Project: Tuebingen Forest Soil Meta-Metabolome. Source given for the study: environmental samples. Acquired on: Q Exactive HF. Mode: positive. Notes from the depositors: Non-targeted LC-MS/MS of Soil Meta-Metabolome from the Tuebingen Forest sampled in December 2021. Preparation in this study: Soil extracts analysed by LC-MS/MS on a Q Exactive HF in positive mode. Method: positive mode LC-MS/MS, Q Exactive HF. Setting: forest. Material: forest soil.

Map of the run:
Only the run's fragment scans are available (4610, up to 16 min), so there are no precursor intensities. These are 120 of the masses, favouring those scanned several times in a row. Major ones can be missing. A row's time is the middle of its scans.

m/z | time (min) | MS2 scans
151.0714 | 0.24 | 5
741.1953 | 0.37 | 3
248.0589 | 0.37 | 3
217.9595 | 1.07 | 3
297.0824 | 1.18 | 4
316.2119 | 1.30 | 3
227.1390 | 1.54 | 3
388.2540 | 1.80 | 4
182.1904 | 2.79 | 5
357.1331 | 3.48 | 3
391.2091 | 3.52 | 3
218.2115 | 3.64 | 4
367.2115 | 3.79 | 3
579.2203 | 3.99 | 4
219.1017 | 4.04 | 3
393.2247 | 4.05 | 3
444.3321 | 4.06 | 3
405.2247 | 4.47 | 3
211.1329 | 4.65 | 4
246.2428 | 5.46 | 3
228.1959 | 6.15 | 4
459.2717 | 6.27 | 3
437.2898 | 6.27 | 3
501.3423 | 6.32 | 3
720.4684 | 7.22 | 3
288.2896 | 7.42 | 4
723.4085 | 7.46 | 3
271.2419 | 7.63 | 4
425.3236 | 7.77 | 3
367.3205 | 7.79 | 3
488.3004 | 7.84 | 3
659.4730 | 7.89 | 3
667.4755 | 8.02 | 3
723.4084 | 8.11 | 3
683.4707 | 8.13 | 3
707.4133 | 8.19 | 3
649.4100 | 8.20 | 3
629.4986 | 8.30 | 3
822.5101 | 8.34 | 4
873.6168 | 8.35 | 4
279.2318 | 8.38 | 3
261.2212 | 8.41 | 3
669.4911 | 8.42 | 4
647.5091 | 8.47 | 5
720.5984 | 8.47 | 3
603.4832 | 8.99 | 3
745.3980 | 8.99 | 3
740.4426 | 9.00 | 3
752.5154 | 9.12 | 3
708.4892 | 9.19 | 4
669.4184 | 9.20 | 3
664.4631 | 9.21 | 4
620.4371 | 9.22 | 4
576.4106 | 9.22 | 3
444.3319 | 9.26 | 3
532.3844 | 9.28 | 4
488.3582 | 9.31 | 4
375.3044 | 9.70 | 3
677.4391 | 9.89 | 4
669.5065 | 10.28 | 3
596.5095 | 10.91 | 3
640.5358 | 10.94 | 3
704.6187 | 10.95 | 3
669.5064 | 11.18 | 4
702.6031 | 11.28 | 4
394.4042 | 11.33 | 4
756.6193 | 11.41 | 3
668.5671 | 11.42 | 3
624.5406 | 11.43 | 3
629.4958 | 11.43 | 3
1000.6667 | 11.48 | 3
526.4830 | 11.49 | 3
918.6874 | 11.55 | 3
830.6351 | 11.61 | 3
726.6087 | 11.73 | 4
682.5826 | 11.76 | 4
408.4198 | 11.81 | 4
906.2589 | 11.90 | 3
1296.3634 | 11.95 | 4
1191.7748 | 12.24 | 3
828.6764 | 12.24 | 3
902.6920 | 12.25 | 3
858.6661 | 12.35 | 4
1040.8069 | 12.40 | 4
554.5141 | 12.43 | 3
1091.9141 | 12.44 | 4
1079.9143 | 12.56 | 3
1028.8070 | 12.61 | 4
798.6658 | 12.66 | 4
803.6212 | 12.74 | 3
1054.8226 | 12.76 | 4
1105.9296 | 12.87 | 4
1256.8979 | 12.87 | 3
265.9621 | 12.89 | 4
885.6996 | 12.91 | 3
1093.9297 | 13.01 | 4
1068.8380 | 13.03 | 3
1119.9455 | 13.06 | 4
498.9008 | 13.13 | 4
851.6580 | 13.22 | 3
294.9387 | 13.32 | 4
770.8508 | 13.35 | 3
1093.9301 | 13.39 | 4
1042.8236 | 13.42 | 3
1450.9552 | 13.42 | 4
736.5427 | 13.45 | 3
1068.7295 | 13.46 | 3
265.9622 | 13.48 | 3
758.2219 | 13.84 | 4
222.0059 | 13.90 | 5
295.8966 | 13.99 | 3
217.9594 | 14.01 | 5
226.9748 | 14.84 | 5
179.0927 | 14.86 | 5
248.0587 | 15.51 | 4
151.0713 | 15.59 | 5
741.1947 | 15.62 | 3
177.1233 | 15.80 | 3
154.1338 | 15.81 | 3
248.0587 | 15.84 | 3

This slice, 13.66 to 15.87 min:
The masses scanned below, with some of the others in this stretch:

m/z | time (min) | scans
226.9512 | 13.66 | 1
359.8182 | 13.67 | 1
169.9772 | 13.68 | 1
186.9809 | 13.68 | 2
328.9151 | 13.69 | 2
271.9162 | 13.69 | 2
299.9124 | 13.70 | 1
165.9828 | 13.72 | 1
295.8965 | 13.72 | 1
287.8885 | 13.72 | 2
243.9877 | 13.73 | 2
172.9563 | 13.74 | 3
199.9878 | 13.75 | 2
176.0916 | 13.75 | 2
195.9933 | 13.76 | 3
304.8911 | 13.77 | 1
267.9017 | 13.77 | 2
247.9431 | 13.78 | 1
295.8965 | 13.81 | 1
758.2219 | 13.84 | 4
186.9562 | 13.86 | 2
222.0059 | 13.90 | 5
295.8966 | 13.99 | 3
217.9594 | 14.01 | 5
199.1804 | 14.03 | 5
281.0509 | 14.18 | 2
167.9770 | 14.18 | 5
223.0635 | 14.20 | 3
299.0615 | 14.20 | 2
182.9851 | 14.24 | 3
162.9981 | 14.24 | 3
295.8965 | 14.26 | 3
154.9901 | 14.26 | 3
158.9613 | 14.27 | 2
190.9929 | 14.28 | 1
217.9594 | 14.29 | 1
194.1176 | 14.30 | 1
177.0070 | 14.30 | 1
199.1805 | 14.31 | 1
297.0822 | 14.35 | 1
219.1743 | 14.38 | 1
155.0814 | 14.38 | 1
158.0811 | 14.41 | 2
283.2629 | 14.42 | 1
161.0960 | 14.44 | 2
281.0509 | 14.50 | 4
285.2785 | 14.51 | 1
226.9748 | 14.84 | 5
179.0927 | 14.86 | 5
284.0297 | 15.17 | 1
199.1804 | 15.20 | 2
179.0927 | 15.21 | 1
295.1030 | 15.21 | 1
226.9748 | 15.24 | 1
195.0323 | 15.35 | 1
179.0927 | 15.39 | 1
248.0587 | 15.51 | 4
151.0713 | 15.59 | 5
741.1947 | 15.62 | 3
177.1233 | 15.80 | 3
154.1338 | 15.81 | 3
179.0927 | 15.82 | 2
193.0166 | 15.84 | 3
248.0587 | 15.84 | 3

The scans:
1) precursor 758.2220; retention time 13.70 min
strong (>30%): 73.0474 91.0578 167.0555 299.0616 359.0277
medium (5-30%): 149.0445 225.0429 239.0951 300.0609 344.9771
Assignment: Likely siloxane background ion. Confidence 0.95.

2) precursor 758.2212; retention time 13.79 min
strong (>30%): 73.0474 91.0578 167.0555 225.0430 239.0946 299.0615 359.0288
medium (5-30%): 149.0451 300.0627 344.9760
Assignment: By mass alone: 149.0451 C5H9O5+. No confident formula. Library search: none.

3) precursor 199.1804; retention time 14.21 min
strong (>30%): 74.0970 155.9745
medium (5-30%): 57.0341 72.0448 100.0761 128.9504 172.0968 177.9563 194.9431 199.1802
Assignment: Likely formula C11H22N2O ([M+H]+, ion C11H23N2O+). Confidence 0.84. Likely class: Organic carbonic acids and derivatives.
Peak assignments:
- 199.1802 C11H23N2O+ precursor
- 100.0761 C5H10NO+ (loss of C6H13N)
- 74.0970 C4H12N+
- 72.0448 C3H6NO+
- 57.0341 C3H5O+
Chance of each structure for C11H22N2O [M+H]+:
- 3-cyclohexyl-1,1-diethylurea, CCN(CC)C(=O)NC1CCCCC1 (0.38)
- 1,1-diethyl-3-(1-methylcyclopentyl)urea, CCN(CC)C(=O)NC1(C)CCCC1 (0.04)
- 1,1-diethyl-3-(1-ethylcyclobutyl)urea, CCN(CC)C(=O)NC1(CC)CCC1 (0.03)
- not listed (0.55)

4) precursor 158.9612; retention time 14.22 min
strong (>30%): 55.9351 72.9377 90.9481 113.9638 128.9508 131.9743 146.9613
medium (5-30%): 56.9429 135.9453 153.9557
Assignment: Likely inorganic or metal-containing ion. Confidence 0.80.

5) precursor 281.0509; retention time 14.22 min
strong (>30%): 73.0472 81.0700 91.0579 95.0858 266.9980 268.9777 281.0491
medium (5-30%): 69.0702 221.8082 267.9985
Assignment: Reads as magnesium adduct ion (MgC8H16NO6Cl+). Confidence 0.96.

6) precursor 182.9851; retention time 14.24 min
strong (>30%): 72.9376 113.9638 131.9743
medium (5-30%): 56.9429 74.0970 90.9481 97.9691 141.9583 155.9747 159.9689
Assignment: Likely inorganic or metal-containing ion. Confidence 0.80.

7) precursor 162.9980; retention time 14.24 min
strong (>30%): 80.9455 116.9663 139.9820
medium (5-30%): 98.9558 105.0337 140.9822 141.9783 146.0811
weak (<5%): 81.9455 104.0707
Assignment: Likely inorganic or metal-containing ion. Confidence 0.80.

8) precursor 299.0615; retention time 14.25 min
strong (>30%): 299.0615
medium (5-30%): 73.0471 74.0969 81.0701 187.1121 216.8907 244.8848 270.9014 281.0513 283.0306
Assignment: Likely metal adduct ion. A better scan would help confirm this. Confidence 0.73.

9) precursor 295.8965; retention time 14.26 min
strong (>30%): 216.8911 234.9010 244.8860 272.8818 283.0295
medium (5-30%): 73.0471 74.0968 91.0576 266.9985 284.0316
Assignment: Likely inorganic or metal-containing ion. Confidence 0.80.

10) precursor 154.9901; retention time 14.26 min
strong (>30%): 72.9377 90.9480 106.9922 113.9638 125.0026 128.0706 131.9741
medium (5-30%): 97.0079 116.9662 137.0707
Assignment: Reads as iron adduct ion (FeC4H7N2O+). Confidence 0.90.

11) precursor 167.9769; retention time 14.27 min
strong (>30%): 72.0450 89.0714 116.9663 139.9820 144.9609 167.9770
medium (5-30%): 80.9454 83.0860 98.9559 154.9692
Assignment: Mass differences fit CO to 139.9820. No confident formula. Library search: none.

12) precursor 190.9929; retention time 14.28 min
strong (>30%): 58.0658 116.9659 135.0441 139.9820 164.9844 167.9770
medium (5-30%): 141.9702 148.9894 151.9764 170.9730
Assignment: Likely inorganic or metal-containing ion. Confidence 0.80.

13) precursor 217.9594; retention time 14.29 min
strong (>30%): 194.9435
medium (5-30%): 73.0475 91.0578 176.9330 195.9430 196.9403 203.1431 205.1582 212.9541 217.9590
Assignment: Likely inorganic or metal-containing ion. A better scan would help confirm this. Confidence 0.78.

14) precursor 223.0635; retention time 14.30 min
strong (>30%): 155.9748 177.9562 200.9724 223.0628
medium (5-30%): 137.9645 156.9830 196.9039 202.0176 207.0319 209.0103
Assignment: No confident formula. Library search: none.

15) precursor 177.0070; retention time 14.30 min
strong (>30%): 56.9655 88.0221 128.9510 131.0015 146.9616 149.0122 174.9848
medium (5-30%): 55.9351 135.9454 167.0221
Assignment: Mass differences fit CO to 149.0122, CH2O2 to 131.0015. No confident formula. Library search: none.

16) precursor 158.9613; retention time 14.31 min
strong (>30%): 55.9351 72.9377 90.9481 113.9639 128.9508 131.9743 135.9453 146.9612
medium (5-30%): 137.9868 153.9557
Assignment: Likely salt cluster ion. Confidence 0.80.

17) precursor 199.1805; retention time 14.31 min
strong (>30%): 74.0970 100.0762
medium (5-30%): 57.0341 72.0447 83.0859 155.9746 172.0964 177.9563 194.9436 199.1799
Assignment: Likely formula C11H22N2O ([M+H]+, ion C11H23N2O+). Confidence 0.82. Likely class: Organic carbonic acids and derivatives.
Peak assignments:
- 199.1799 C11H23N2O+ precursor
- 100.0762 C5H10NO+ (loss of C6H13N)
- 83.0859 C6H11+
- 74.0970 C4H12N+
- 72.0447 C3H6NO+
- 57.0341 C3H5O+
Chance of each structure for C11H22N2O [M+H]+:
- 3-cyclohexyl-1,1-diethylurea, CCN(CC)C(=O)NC1CCCCC1 (0.29)
- not listed (0.71)

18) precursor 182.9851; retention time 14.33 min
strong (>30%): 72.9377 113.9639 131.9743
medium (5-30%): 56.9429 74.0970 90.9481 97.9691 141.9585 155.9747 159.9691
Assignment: Likely inorganic or metal-containing ion. Confidence 0.80.

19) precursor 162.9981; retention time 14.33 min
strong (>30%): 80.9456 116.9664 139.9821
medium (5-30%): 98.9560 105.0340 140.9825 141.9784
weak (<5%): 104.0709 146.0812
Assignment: Likely inorganic or metal-containing ion. Confidence 0.80.

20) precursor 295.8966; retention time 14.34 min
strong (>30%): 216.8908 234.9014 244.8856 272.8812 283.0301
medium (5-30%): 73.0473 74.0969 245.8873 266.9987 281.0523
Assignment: Likely inorganic or metal-containing ion. Confidence 0.80.

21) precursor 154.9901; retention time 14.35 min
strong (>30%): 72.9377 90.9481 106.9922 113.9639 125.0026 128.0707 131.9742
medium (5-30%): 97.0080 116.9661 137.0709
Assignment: Reads as iron adduct ion (FeC4H7N2O+). Confidence 0.90.

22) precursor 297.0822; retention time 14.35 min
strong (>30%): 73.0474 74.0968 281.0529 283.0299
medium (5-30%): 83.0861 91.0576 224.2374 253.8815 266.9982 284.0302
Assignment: By mass alone: 74.0968 C4H12N+. No confident formula. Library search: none.

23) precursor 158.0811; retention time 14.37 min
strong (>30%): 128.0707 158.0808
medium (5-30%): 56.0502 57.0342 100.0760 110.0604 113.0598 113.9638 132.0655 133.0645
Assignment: The ion is C7H12NO3+. Confidence 0.97.
Peak assignments:
- 158.0808 C7H12NO3+ precursor
- 132.0655 C5H10NO3+ (loss of C2H2)
- 128.0707 C6H10NO2+ (loss of CH2O)
- 113.0598 C6H9O2+ (loss of CH3NO)
- 110.0604 C6H8NO+ (loss of CH4O2)
- 100.0760 C5H10NO+ (loss of C2H2O2)
- 57.0342 C3H5O+
- 56.0502 C3H6N+

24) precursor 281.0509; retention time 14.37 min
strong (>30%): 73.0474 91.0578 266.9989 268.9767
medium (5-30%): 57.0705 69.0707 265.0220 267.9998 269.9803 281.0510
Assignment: Likely siloxane background ion. Confidence 0.95.

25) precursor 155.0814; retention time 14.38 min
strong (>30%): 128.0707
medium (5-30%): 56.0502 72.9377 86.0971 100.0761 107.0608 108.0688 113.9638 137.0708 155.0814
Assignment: The ion is C7H11N2O2+. Confidence 0.99.
Peak assignments:
- 155.0814 C7H11N2O2+ precursor
- 137.0708 C7H9N2O+ (loss of H2O)
- 128.0707 C6H10NO2+ (loss of HCN)
- 108.0688 C6H8N2+•
- 107.0608 C6H7N2+ (loss of CH4O2)
- 100.0761 C5H10NO+ (loss of C2HNO)
- 56.0502 C3H6N+ (loss of C4H5NO2)

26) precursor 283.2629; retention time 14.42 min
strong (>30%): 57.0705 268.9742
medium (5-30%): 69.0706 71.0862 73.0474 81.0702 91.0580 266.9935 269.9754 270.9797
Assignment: The ion is C18H35O2+. Much of the strong signal is not assigned to this ion.

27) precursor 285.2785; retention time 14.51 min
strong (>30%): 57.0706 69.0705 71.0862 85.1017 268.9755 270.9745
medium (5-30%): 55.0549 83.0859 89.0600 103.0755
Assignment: Likely formula C18H36O2 ([M+H]+, ion C18H37O2+). Confidence 0.97.
Peak assignments:
- 103.0755 C5H11O2+
- 85.1017 C6H13+
- 83.0859 C6H11+
- 71.0862 C5H11+
- 69.0705 C5H9+
- 57.0706 C4H9+
- 55.0549 C4H7+

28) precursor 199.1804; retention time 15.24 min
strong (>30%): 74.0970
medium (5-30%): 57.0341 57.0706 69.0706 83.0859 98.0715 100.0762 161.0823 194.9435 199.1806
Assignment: Tentative composition C11H23N2O+. Confidence 0.60.
Peak assignments:
- 199.1806 C11H23N2O+ precursor
- 100.0762 C5H10NO+ (loss of C6H13N)
- 83.0859 C6H11+
- 74.0970 C4H12N+
- 69.0706 C5H9+
- 57.0706 C4H9+
- 57.0341 C3H5O+
Chance of each structure for C11H22N2O [M+H]+:
- 3-cyclohexyl-1,1-diethylurea, CCN(CC)C(=O)NC1CCCCC1 (0.21)
- not listed (0.79)

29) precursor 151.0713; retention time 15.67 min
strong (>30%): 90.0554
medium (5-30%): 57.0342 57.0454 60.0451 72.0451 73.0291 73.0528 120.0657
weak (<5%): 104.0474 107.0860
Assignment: Tentative composition C4H11N2O4+. Confidence 0.80.
Peak assignments:
- 90.0554 C3H8NO2+ (loss of CH3NO2)
- 73.0291 C3H5O2+ (loss of CH6N2O2)
- 72.0451 C3H6NO+ (loss of CH5NO3)
- 60.0451 C2H6NO+ (loss of C2H5NO3)
- 57.0454 C2H5N2+ (loss of C2H6O4)
- 57.0342 C3H5O+ (loss of CH6N2O3)

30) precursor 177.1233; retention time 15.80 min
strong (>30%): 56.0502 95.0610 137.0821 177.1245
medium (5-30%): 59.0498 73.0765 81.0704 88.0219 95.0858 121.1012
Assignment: By mass alone: 95.0858 C7H11+, 73.0765 C3H9N2+. No confident formula. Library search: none.

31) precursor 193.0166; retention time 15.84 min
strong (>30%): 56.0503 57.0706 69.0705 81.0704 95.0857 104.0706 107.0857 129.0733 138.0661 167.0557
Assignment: No confident formula. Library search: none.

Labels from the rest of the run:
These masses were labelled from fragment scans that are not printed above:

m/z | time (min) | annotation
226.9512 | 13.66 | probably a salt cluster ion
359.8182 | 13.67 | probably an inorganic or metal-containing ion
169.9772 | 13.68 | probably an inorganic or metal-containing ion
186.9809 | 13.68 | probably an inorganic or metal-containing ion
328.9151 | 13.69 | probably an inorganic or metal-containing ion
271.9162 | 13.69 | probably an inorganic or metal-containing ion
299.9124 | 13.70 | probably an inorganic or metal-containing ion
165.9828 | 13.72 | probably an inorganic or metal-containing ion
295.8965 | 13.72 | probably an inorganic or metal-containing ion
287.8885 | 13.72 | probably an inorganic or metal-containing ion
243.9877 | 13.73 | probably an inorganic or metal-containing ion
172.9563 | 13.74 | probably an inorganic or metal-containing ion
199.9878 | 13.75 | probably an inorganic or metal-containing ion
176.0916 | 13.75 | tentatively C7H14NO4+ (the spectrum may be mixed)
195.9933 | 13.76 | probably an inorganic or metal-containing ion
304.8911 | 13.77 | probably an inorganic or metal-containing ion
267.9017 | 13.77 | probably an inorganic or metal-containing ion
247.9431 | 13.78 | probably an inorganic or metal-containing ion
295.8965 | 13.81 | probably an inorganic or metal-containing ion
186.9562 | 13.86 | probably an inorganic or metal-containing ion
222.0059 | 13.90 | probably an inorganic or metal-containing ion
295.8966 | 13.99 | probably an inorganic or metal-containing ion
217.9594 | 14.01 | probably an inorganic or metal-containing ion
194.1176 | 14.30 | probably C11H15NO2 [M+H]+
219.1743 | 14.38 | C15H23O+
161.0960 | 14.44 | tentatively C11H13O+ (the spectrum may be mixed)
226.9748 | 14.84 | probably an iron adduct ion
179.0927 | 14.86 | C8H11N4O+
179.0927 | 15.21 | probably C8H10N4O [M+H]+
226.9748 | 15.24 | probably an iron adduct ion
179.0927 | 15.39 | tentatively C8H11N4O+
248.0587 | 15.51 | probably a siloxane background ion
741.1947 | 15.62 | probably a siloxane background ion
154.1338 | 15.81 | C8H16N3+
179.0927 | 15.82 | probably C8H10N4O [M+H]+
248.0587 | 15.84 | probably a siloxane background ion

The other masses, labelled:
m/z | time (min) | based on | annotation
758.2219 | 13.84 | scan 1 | probably a siloxane background ion
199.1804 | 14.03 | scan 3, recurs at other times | probably C11H22N2O [M+H]+ (perhaps background, or a peak's tail)
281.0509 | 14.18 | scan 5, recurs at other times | probably a magnesium adduct ion (perhaps background, or a peak's tail)
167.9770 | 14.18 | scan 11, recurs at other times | unassigned (perhaps background, or a peak's tail)
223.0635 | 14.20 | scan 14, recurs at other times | unassigned (perhaps background, or a peak's tail)
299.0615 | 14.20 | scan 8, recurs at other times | probably a metal adduct ion (perhaps background, or a peak's tail)
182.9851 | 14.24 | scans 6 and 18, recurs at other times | probably an inorganic or metal-containing ion (perhaps background, or a peak's tail)
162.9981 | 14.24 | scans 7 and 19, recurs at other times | probably an inorganic or metal-containing ion (perhaps background, or a peak's tail)
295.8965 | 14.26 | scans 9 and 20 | probably an inorganic or metal-containing ion
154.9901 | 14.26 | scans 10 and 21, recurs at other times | probably an iron adduct ion (perhaps background, or a peak's tail)
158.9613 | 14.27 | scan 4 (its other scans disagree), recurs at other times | probably an inorganic or metal-containing ion (perhaps background, or a peak's tail)
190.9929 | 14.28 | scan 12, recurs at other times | probably an inorganic or metal-containing ion (perhaps background, or a peak's tail)
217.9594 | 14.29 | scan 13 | probably an inorganic or metal-containing ion
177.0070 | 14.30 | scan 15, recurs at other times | unassigned (perhaps background, or a peak's tail)
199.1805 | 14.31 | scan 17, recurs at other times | probably C11H22N2O [M+H]+ (perhaps background, or a peak's tail)
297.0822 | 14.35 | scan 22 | unassigned
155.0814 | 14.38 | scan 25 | C7H11N2O2+
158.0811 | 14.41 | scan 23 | C7H12NO3+
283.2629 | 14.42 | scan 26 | probably C18H35O2+ (the spectrum may be mixed)
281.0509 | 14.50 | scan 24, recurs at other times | probably a siloxane background ion (perhaps background, or a peak's tail)
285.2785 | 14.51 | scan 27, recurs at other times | probably C18H36O2 [M+H]+ (perhaps background, or a peak's tail)
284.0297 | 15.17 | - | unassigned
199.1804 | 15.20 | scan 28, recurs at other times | tentatively C11H23N2O+ (perhaps background, or a peak's tail)
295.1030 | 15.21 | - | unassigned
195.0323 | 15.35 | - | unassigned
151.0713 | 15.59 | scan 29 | tentatively C4H11N2O4+
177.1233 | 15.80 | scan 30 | unassigned
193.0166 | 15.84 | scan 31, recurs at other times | unassigned (perhaps background, or a peak's tail)